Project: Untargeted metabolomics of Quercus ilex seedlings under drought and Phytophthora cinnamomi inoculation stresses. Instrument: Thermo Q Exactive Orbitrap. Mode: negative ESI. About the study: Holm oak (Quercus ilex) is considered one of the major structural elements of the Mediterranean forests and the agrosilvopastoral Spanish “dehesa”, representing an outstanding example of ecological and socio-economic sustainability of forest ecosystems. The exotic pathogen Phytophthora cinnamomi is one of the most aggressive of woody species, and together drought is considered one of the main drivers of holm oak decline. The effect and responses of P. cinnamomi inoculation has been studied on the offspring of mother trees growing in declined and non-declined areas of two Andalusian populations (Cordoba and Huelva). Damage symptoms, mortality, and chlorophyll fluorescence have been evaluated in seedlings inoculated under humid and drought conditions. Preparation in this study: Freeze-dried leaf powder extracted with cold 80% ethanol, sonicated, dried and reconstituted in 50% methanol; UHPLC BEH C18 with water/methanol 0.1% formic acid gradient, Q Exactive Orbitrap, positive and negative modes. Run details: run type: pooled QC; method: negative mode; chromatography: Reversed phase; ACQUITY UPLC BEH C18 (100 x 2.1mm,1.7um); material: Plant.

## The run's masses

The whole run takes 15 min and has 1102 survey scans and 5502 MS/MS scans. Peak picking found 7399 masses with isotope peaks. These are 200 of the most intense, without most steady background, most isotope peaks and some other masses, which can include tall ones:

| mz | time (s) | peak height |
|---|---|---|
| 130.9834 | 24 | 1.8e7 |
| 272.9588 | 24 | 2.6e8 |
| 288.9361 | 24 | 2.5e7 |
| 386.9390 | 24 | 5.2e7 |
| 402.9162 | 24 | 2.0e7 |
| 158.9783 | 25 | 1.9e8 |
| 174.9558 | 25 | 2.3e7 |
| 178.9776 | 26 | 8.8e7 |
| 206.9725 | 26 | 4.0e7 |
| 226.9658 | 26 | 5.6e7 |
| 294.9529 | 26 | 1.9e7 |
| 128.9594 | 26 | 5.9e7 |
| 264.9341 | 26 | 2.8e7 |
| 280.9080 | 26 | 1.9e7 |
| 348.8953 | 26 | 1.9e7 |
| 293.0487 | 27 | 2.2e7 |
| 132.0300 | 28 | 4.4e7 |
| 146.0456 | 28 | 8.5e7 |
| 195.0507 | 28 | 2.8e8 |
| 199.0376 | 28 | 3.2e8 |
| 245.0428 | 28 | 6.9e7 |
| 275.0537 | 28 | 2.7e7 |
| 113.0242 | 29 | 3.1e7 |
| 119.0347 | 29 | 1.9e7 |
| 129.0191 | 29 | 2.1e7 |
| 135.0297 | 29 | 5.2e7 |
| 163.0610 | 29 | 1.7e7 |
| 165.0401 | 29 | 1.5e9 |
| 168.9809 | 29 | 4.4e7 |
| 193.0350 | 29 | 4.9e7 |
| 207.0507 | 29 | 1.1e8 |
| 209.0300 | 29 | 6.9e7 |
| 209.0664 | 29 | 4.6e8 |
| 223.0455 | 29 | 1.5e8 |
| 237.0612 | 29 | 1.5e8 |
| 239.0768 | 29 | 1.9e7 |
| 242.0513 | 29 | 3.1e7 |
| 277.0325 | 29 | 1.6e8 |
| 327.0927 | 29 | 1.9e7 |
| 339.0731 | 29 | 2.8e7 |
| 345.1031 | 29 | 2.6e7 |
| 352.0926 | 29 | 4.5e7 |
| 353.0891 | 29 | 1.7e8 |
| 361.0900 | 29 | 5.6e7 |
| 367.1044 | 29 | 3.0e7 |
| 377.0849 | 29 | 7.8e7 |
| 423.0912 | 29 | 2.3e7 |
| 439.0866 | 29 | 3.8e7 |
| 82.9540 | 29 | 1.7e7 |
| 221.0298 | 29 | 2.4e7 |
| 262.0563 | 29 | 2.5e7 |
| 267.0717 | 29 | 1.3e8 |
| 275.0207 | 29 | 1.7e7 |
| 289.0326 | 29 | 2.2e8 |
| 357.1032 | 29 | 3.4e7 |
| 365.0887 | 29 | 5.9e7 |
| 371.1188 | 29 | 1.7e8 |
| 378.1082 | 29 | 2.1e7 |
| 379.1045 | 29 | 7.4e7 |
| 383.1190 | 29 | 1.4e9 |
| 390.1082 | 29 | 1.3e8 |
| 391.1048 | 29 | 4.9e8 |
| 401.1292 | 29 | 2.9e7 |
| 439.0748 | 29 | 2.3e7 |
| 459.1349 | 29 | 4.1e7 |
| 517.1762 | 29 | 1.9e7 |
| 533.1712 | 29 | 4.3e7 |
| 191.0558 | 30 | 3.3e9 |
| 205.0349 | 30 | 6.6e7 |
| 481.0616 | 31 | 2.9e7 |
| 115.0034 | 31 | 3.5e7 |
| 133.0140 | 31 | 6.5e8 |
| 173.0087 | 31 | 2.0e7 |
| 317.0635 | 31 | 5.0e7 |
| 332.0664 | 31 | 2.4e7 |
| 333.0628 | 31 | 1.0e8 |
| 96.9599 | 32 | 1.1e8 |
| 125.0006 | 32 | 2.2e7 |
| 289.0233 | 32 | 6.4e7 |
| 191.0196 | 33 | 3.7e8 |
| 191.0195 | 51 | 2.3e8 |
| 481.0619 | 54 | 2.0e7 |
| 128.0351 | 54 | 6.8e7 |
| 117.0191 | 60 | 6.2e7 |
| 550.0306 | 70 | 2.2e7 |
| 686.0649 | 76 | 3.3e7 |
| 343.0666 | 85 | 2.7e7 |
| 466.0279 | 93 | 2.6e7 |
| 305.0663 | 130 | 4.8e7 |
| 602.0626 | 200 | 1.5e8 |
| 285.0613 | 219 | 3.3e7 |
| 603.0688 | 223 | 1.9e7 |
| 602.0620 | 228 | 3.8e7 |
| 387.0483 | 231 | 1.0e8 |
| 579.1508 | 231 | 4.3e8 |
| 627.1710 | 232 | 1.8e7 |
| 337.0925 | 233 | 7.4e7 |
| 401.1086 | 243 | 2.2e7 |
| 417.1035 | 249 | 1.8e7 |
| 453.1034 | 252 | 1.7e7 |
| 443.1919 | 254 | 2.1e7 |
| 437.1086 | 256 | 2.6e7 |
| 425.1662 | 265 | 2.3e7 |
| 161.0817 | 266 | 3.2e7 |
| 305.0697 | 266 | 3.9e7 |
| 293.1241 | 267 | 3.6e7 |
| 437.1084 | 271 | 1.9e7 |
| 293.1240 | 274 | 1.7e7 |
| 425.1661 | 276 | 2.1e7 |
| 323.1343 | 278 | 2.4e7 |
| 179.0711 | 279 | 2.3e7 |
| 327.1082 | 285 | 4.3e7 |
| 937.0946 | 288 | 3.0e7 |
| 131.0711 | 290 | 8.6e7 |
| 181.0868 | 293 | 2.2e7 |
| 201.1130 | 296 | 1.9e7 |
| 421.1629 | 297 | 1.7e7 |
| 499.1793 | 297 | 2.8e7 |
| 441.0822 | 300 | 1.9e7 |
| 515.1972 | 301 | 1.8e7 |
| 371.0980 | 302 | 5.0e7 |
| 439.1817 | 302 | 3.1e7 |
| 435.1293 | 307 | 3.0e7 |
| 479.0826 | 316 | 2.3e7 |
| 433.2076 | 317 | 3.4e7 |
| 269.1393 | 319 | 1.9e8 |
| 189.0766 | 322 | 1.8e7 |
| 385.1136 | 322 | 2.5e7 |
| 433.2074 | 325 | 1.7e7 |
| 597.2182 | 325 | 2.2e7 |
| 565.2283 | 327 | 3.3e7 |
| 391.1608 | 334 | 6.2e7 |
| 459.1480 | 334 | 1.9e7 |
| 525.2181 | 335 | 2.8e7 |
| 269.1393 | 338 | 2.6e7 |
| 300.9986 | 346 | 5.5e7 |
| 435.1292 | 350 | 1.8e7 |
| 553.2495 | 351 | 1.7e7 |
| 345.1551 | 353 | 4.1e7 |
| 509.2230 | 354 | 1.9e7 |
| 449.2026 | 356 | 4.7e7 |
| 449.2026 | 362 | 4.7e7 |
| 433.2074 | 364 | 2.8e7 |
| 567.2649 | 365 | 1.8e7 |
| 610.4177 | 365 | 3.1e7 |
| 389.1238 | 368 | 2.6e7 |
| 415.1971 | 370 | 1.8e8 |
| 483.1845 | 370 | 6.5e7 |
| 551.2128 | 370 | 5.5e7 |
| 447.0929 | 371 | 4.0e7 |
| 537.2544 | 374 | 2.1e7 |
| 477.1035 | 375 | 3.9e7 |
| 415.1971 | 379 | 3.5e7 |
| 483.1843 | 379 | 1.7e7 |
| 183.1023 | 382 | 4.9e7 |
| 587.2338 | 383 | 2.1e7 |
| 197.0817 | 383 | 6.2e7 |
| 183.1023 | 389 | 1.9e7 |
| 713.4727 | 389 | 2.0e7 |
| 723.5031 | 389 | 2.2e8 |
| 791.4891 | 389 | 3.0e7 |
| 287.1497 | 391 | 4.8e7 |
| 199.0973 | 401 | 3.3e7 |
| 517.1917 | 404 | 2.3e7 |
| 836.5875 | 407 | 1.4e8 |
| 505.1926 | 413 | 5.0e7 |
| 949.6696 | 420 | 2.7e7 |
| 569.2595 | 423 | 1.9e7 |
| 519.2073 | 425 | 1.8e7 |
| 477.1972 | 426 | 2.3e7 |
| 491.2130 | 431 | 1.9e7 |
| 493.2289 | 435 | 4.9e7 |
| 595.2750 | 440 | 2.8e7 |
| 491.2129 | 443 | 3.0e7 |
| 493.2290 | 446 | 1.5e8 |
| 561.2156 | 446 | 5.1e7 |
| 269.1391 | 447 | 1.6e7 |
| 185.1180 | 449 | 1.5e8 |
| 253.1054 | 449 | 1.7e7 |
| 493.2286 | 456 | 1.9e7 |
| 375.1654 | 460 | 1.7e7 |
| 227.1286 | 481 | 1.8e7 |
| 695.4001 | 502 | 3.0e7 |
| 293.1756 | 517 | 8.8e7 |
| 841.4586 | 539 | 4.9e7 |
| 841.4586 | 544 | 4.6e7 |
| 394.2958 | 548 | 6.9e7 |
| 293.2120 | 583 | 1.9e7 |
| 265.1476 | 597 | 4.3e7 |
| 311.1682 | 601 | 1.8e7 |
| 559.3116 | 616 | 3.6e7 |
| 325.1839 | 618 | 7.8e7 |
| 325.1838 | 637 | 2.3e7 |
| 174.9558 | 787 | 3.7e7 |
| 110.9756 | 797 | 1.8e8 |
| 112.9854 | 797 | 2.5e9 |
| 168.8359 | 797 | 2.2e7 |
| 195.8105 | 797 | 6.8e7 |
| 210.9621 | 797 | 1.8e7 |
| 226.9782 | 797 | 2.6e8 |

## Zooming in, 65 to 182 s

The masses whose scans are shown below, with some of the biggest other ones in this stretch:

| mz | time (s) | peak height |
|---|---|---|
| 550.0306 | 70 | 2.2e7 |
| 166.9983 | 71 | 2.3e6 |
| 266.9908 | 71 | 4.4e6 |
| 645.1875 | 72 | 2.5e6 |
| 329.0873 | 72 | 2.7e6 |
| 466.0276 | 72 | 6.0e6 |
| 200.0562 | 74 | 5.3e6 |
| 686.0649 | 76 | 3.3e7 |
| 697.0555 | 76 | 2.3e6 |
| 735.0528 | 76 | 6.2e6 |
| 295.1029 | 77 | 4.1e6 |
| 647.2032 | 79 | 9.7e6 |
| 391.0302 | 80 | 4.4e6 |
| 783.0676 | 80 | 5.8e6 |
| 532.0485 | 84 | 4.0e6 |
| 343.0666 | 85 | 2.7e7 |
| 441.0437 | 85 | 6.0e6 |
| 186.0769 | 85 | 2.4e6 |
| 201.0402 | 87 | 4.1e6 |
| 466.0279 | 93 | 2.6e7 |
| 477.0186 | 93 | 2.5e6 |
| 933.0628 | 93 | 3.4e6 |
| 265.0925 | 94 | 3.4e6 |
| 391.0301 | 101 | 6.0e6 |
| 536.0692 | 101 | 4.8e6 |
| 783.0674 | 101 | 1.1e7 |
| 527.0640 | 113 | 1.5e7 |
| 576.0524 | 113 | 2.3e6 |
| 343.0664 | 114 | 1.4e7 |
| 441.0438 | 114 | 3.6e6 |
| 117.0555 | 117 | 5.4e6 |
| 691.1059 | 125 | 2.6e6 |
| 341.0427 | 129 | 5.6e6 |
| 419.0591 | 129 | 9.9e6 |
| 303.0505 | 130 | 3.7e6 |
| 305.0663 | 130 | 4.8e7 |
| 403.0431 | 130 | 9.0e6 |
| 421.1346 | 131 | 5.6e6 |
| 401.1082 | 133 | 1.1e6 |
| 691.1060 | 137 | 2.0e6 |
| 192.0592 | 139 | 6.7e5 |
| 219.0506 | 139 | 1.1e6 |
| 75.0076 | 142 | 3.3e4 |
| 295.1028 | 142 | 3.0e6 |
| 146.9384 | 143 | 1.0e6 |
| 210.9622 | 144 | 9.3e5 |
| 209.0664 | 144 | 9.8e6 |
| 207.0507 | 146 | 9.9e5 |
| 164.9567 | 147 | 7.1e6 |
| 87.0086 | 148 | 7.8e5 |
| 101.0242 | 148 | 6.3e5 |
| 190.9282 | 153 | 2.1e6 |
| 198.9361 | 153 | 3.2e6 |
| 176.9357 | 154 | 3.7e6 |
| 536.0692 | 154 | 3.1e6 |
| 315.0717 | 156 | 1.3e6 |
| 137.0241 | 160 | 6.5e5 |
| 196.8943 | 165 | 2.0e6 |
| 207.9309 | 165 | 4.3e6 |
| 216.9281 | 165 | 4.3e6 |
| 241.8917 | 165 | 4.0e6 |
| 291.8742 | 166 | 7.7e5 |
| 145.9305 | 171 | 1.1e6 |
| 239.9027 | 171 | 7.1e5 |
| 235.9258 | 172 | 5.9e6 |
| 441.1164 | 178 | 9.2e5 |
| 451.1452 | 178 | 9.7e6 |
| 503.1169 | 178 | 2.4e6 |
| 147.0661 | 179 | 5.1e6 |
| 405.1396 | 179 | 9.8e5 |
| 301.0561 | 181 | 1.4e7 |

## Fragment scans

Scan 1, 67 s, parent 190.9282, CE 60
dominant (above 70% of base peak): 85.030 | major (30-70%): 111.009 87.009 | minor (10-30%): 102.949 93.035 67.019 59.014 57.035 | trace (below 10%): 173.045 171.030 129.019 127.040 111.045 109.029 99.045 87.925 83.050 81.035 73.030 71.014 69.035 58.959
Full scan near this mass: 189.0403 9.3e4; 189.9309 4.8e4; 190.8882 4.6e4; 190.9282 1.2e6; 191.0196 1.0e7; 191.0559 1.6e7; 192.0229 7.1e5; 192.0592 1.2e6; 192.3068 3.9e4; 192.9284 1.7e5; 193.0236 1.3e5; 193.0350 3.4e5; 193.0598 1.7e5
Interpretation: Likely inorganic or metal-containing ion. A better scan would help confirm this. The spectrum may be mixed.

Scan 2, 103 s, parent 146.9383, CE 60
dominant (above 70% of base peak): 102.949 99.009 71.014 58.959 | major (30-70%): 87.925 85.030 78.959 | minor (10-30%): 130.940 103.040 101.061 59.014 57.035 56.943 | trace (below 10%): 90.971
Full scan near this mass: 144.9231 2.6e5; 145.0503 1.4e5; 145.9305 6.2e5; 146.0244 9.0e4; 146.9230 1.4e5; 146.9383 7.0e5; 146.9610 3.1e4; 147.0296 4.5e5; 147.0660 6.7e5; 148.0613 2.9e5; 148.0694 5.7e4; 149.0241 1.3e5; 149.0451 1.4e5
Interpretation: Likely inorganic or metal-containing ion. The spectrum may be mixed.

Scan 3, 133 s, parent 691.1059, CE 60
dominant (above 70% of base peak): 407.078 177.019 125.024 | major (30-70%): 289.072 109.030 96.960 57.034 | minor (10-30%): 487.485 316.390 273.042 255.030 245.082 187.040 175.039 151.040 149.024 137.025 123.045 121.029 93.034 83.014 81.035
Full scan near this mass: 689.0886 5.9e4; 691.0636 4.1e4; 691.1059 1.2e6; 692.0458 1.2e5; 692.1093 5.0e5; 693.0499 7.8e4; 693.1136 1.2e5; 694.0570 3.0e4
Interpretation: By mass alone: 151.040 C8H7O3-, 125.024 C6H5O3-, 123.045 C7H7O2-, 109.030 C6H5O2-, 93.034 C6H5O-, 83.014 C4H3O2-, 81.035 C5H5O-, 57.034 C3H5O-. Often a marker: 93.034 (phenolate); isomers are possible.

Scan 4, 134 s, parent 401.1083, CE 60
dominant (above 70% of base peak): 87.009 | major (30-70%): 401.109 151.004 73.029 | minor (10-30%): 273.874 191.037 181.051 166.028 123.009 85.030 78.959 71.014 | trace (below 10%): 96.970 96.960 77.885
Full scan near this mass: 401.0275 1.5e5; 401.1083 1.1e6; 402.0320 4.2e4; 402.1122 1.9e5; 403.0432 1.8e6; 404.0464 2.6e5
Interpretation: Tentative composition C17H21O11-.
Chance of each structure for C17H22O11 [M-H]-:
COc1cc(C2OC3OC(C(=O)O)C(O)C(O)C3OC2CO)cc(OC)c1O (in silico): 6%
COc1cc(C2OC3C(OC2CO)OC(C(=O)O)C(O)C3O)cc(OC)c1O (in silico): 5%
not listed: 89%
Peaks:
401.109: precursor
181.051: C9H9O4-
166.028: C8H6O4-•
87.009: C3H3O3-
85.030: C4H5O2-
73.029: C3H5O2-
71.014: C3H3O2-

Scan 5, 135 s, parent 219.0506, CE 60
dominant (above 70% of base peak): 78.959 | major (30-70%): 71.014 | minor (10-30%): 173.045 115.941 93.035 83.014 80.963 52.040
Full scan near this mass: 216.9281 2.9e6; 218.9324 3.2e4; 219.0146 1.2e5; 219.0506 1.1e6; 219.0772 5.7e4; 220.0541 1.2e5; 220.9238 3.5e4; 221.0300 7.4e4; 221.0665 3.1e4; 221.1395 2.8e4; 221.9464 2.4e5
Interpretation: Tentative composition C8H11O7-. Some main peaks are unassigned, so the spectrum may be mixed.

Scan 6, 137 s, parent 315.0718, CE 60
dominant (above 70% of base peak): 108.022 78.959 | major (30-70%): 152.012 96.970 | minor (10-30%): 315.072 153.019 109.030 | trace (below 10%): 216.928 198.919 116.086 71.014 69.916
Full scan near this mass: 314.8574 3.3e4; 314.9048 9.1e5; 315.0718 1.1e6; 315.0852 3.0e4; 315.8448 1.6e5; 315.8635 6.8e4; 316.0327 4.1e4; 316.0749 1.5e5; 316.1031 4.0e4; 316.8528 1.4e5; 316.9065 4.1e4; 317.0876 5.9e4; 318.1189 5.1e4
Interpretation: Tentatively gentisic acid 5-O-beta-glucoside, O=C(O)c1cc(OC2OC(CO)C(O)C(O)C2O)ccc1O or a related isomer (C13H16O9, [M-H]-).
Chance of each structure for C13H16O9 [M-H]-:
gentisic acid 5-O-beta-glucoside, O=C(O)c1cc(OC2OC(CO)C(O)C(O)C2O)ccc1O: 7%
2,5-dihydroxybenzoic acid 2-O-glucoside, O=C(O)c1cc(O)ccc1OC1OC(CO)C(O)C(O)C1O: 5%
not listed: 88%
Peaks:
315.072: precursor
153.019: C7H5O4- (loss of C6H10O5)
152.012: C7H4O4-•
109.030: C6H5O2-
108.022: C6H4O2-•

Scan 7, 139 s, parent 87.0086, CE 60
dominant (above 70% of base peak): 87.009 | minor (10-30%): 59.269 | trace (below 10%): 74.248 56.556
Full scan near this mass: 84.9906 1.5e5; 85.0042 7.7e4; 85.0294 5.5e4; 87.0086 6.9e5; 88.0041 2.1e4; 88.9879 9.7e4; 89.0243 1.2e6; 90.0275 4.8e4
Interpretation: Ion formula C3H3O3-; adduct and structure open. May be an in-source fragment.

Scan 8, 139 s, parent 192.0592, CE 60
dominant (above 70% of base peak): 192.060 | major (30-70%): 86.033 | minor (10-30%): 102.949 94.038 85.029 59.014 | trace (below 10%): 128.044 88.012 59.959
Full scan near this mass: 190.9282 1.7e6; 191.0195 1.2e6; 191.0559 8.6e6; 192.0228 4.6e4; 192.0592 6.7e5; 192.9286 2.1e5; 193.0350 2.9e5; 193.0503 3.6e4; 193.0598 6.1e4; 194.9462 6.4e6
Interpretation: Ion formula C7H11O6-; adduct and structure open. The selected precursor is its M+1 isotope peak.

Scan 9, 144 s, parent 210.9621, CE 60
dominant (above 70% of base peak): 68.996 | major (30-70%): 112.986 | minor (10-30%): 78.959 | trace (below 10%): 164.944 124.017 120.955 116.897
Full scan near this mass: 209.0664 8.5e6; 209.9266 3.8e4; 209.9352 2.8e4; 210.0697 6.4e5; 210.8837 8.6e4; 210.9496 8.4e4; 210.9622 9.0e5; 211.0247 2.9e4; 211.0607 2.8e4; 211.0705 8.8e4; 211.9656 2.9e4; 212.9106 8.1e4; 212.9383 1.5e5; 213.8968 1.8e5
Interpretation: Tentative composition C2H5NaO8P-. This ion alone may not settle the call.
Peaks:
112.986: C2H2NaO4- (loss of H3PO4)
78.959: O3P- (loss of C2H5NaO5)
68.996: CH2NaO2- (loss of CH3O6P)

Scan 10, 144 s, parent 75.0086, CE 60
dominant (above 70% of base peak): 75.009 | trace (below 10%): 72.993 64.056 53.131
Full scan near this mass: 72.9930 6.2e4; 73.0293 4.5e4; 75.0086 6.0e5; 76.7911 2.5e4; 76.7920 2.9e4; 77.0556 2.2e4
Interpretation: Ion formula C2H3O3-; adduct and structure open. A better scan would help confirm this.

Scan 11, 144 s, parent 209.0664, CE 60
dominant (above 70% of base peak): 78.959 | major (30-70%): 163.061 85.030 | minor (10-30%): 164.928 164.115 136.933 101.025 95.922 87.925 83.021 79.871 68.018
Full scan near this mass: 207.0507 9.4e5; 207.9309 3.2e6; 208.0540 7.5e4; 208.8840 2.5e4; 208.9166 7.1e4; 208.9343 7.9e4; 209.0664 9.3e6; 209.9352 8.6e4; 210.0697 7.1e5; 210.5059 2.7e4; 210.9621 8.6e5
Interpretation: Ion formula C7H13O7-; adduct and structure open. Some main peaks are unassigned, so the spectrum may be mixed.

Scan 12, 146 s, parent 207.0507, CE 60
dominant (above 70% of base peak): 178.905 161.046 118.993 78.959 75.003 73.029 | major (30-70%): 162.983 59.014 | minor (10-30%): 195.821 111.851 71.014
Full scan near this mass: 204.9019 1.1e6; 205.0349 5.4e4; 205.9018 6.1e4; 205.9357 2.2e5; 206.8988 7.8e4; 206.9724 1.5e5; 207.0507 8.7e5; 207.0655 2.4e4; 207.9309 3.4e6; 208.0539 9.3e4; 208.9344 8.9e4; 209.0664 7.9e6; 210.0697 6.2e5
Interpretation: Ion formula C7H11O7-; adduct and structure open. Some main peaks are unassigned, so the spectrum may be mixed.

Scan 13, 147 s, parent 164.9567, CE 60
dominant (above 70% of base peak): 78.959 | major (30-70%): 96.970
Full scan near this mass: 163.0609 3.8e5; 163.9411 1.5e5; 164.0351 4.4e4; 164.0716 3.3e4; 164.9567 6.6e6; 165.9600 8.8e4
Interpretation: Tentatively dihydroxymethyl dihydrogen phosphate, O=P(O)(O)OC(O)O or a related isomer (CH5O6P, [M+Na-2H]-). This ion alone may not settle the call.
Peaks:
96.970: H2O4P- (loss of CHNaO2)
78.959: O3P- (loss of CH3NaO3)

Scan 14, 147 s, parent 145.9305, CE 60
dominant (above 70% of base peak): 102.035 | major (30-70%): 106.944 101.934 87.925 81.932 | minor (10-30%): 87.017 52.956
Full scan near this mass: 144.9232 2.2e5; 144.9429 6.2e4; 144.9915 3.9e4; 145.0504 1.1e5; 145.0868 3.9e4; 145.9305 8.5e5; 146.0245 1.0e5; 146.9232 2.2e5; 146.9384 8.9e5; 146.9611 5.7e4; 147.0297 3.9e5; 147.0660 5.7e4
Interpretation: Likely inorganic or metal-containing ion.

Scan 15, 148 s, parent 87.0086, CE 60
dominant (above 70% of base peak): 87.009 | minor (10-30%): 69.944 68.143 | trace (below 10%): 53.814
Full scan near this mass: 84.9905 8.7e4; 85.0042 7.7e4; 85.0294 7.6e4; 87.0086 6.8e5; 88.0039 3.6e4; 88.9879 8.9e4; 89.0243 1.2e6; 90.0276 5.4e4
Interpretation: Tentative composition C3H3O3-. A better scan would help confirm this.

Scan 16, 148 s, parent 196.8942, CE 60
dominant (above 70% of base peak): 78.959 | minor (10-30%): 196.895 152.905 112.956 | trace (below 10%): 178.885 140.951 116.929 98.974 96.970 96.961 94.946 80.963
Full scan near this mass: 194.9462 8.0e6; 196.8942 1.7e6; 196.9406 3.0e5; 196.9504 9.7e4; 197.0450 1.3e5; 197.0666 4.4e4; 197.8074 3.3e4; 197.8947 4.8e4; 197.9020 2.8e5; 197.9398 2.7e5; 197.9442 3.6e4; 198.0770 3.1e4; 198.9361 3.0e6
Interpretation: Likely inorganic or metal-containing ion.

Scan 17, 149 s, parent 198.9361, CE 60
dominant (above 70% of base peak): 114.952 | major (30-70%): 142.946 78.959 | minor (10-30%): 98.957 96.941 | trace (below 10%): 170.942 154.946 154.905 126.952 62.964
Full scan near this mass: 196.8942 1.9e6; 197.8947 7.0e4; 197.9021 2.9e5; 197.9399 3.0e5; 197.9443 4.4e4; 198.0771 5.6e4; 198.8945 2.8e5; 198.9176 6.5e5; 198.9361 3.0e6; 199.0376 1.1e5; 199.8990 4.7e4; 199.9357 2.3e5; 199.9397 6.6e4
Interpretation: Likely inorganic or metal-containing ion.

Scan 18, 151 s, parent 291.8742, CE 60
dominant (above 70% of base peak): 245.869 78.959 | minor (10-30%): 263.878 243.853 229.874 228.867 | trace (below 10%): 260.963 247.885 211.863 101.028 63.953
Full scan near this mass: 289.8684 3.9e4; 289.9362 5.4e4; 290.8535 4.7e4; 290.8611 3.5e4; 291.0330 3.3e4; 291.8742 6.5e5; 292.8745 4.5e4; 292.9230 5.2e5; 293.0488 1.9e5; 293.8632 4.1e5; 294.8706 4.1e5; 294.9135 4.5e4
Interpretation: Likely inorganic or metal-containing ion.

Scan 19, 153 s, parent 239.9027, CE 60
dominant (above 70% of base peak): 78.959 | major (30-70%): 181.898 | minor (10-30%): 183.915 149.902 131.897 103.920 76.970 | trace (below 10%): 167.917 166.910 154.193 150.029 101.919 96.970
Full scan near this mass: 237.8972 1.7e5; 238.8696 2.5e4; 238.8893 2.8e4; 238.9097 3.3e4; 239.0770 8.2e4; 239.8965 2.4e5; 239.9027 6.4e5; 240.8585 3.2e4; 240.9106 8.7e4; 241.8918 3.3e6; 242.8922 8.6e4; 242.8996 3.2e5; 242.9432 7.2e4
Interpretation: Likely inorganic or metal-containing ion.

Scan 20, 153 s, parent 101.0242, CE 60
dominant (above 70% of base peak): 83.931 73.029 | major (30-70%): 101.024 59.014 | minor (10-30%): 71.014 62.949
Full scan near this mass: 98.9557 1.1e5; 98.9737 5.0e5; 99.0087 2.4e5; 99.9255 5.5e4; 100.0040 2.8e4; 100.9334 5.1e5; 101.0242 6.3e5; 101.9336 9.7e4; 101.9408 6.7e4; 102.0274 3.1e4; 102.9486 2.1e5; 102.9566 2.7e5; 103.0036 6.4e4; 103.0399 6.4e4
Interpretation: Ion formula C4H5O3-; adduct and structure open. May be an in-source fragment.
Peaks:
101.024: precursor
73.029: C3H5O2- (loss of CO)
71.014: C3H3O2- (loss of CH2O)
59.014: C2H3O2- (loss of C2H2O)

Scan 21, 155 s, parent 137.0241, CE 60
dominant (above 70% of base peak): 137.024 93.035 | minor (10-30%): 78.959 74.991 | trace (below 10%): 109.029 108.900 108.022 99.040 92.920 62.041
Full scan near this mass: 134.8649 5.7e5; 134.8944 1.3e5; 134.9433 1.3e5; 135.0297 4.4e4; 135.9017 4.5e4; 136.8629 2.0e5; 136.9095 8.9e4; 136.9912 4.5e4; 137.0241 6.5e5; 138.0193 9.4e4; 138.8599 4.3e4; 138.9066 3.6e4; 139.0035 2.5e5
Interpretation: Losses from the precursor: CO2 to 93.035. Candidate ion formulas, none certain: C7H5O3- 0.91. If C7H5O3-: assigned product ions: 109.029 C6H5O2-, 93.035 C6H5O-.

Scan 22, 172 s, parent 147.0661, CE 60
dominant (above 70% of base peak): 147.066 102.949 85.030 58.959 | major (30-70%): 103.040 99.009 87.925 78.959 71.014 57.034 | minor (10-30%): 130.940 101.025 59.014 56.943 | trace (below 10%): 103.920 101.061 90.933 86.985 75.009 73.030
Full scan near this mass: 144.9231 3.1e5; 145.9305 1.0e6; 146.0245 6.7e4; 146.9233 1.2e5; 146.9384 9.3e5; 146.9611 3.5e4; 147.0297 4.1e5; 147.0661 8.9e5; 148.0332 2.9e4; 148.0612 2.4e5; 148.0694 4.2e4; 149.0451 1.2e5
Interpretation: Ion formula C6H11O4-; adduct and structure open.
Peaks:
147.066: precursor
103.040: C4H7O3- (loss of C2H4O)
101.061: C5H9O2- (loss of CH2O2)
101.025: C4H5O3- (loss of C2H6O)
99.009: C4H3O3-
85.030: C4H5O2- (loss of C2H6O2)
75.009: C2H3O3- (loss of C4H8O)
73.030: C3H5O2- (loss of C3H6O2)
71.014: C3H3O2- (loss of C3H8O2)
59.014: C2H3O2- (loss of C4H8O2)
57.034: C3H5O- (loss of C3H6O3)

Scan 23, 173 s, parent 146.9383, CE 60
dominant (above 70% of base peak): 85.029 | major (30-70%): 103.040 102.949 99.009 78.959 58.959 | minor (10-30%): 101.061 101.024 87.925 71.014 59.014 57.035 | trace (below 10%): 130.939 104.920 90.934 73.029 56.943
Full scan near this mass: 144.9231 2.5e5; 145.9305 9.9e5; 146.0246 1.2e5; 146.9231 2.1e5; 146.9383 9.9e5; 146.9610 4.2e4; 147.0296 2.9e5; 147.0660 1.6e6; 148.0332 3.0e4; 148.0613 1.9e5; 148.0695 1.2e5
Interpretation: Losses from the precursor: CO2 to 102.949. The spectrum may be mixed.

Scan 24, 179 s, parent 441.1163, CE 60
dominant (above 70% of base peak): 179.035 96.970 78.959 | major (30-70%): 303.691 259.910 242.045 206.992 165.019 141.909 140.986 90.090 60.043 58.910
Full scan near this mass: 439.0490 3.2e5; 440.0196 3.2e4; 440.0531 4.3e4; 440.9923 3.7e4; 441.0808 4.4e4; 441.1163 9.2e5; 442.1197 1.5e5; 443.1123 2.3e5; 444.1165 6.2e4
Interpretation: Ion C17H26ClO11-, likely [M+Cl]- of C17H26O11; structure open. This ion alone may not settle the call.
Peaks:
206.992: C3H8ClO8-
179.035: C9H7O4-
165.019: C8H5O4-
96.970: CH2ClO3-
78.959: CClO2-

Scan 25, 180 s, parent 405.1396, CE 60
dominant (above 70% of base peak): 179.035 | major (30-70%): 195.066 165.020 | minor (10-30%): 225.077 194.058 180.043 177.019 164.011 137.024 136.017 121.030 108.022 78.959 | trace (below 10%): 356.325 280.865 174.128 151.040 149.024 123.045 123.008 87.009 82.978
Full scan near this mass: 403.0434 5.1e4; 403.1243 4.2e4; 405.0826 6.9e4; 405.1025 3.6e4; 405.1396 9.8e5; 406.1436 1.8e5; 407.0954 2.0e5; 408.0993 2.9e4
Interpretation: Comes out with scan 24, and the two masses fit one molecule, C17H26O11, as [M+Cl]- there and [M-H]- here. Tentatively COc1cc(C(O)C(O)CO)cc(OC)c1OC1OC(CO)C(O)C(O)C1O or a related isomer (C17H26O11, [M-H]-).
Chance of each structure for C17H26O11 [M-H]-:
COc1cc(C(O)C(O)CO)cc(OC)c1OC1OC(CO)C(O)C(O)C1O: 21%
COc1cc(C(O)C(CO)OC2OC(CO)C(O)C(O)C2O)cc(OC)c1O: 4%
not listed: 75%
Peaks:
225.077: C11H13O5- (loss of C6H12O6)
195.066: C10H11O4-
194.058: C10H10O4-•
180.043: C9H8O4-•
179.035: C9H7O4-
177.019: C9H5O4-
165.020: C8H5O4-
151.040: C8H7O3-
149.024: C8H5O3-
137.024: C7H5O3-
136.017: C7H4O3-•
123.045: C7H7O2-
121.030: C7H5O2-
108.022: C6H4O2-•
87.009: C3H3O3-

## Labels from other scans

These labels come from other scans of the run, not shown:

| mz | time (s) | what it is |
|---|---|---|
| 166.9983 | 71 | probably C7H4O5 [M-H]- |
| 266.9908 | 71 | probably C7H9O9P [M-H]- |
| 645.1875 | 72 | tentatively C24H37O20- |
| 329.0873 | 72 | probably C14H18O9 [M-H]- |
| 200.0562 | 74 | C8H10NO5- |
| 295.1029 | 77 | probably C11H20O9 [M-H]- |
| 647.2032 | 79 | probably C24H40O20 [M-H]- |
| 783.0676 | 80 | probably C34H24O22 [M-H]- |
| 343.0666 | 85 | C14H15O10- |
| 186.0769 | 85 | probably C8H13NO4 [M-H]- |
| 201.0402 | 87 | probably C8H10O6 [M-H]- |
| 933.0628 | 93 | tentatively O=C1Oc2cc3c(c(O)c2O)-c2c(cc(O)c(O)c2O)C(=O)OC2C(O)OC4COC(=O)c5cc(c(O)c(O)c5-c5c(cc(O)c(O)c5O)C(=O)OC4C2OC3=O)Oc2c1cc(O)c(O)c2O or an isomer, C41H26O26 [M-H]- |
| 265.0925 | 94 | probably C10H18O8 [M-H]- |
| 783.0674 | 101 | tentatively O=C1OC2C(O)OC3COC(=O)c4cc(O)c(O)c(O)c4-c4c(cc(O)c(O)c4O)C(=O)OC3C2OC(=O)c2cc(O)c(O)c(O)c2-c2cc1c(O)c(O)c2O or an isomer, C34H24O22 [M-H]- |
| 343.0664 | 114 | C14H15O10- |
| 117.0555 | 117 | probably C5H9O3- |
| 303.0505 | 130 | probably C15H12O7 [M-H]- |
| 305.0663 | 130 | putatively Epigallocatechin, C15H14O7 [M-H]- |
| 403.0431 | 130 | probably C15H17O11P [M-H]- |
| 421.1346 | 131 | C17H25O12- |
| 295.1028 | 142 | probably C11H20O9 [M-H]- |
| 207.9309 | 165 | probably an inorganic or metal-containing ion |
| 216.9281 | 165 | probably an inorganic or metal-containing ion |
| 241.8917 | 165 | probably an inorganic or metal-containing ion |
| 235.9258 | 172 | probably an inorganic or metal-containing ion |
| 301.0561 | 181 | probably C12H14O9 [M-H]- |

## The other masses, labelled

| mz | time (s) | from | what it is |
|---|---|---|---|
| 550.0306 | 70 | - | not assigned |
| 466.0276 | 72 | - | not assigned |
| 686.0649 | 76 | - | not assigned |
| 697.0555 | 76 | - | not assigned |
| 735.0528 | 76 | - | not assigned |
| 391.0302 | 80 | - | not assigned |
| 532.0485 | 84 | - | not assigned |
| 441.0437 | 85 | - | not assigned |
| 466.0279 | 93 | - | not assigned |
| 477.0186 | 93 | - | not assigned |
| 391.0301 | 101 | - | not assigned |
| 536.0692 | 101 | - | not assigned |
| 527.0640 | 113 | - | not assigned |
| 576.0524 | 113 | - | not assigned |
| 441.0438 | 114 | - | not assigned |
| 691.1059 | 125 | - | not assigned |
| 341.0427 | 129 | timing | probably [M+Cl]- of the molecule that gives 305.0663 (putatively Epigallocatechin) |
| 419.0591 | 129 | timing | probably [M+CF3COO]- of the molecule that gives 305.0663 (putatively Epigallocatechin) |
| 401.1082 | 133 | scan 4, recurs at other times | tentatively C17H21O11- (perhaps background, or a peak's tail) |
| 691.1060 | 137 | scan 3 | not assigned |
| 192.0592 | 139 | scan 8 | perhaps an isotope peak of C7H11O6- |
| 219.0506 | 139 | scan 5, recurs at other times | tentatively C8H11O7- (the spectrum may be mixed) (perhaps background, or a peak's tail) |
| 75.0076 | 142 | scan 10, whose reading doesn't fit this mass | not assigned |
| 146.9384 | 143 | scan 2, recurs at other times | probably an inorganic or metal-containing ion (perhaps background, or a peak's tail) |
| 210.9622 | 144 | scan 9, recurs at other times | tentatively C2H5NaO8P- (perhaps background, or a peak's tail) |
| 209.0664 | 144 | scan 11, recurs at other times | probably C7H13O7- (the spectrum may be mixed) (perhaps background, or a peak's tail) |
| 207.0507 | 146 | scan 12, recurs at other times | probably C7H11O7- (the spectrum may be mixed) (perhaps background, or a peak's tail) |
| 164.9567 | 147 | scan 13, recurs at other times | tentatively dihydroxymethyl dihydrogen phosphate or an isomer, CH5O6P [M+Na-2H]- (perhaps background, or a peak's tail) |
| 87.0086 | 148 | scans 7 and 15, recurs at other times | probably C3H3O3- (perhaps background, or a peak's tail) |
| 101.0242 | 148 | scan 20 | C4H5O3- |
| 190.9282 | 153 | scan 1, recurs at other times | probably an inorganic or metal-containing ion (perhaps background, or a peak's tail) |
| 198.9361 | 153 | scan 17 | probably an inorganic or metal-containing ion |
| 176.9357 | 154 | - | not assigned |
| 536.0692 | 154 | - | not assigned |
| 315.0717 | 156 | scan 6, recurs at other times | tentatively gentisic acid 5-O-beta-glucoside or an isomer, C13H16O9 [M-H]- (perhaps background, or a peak's tail) |
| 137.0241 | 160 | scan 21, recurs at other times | not assigned (perhaps background, or a peak's tail) |
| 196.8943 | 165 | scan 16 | probably an inorganic or metal-containing ion |
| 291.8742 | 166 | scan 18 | probably an inorganic or metal-containing ion |
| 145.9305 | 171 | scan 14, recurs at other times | probably an inorganic or metal-containing ion (perhaps background, or a peak's tail) |
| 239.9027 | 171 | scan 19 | probably an inorganic or metal-containing ion |
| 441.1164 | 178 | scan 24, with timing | probably [M+Cl]- of the molecule that gives 405.1396 (C17H26O11) |
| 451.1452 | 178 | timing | probably [M+HCOO]- of the molecule that gives 405.1396 (C17H26O11) |
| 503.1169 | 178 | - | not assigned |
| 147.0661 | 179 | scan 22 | C6H11O4- |
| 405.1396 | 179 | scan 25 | tentatively COc1cc(C(O)C(O)CO)cc(OC)c1OC1OC(CO)C(O)C(O)C1O or an isomer, C17H26O11 [M-H]- |

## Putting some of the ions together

- At 130 s, 3 masses probably come from one molecule, putatively Epigallocatechin (C15H14O7): 305.0663 [M-H]-, 341.0427 [M+Cl]- and 419.0591 [M+CF3COO]-.
- At 179 s, 3 masses probably come from one molecule, tentatively COc1cc(C(O)C(O)CO)cc(OC)c1OC1OC(CO)C(O)C(O)C1O or an isomer (C17H26O11): 405.1396 [M-H]-, 451.1452 [M+HCOO]- and 441.1164 [M+Cl]-.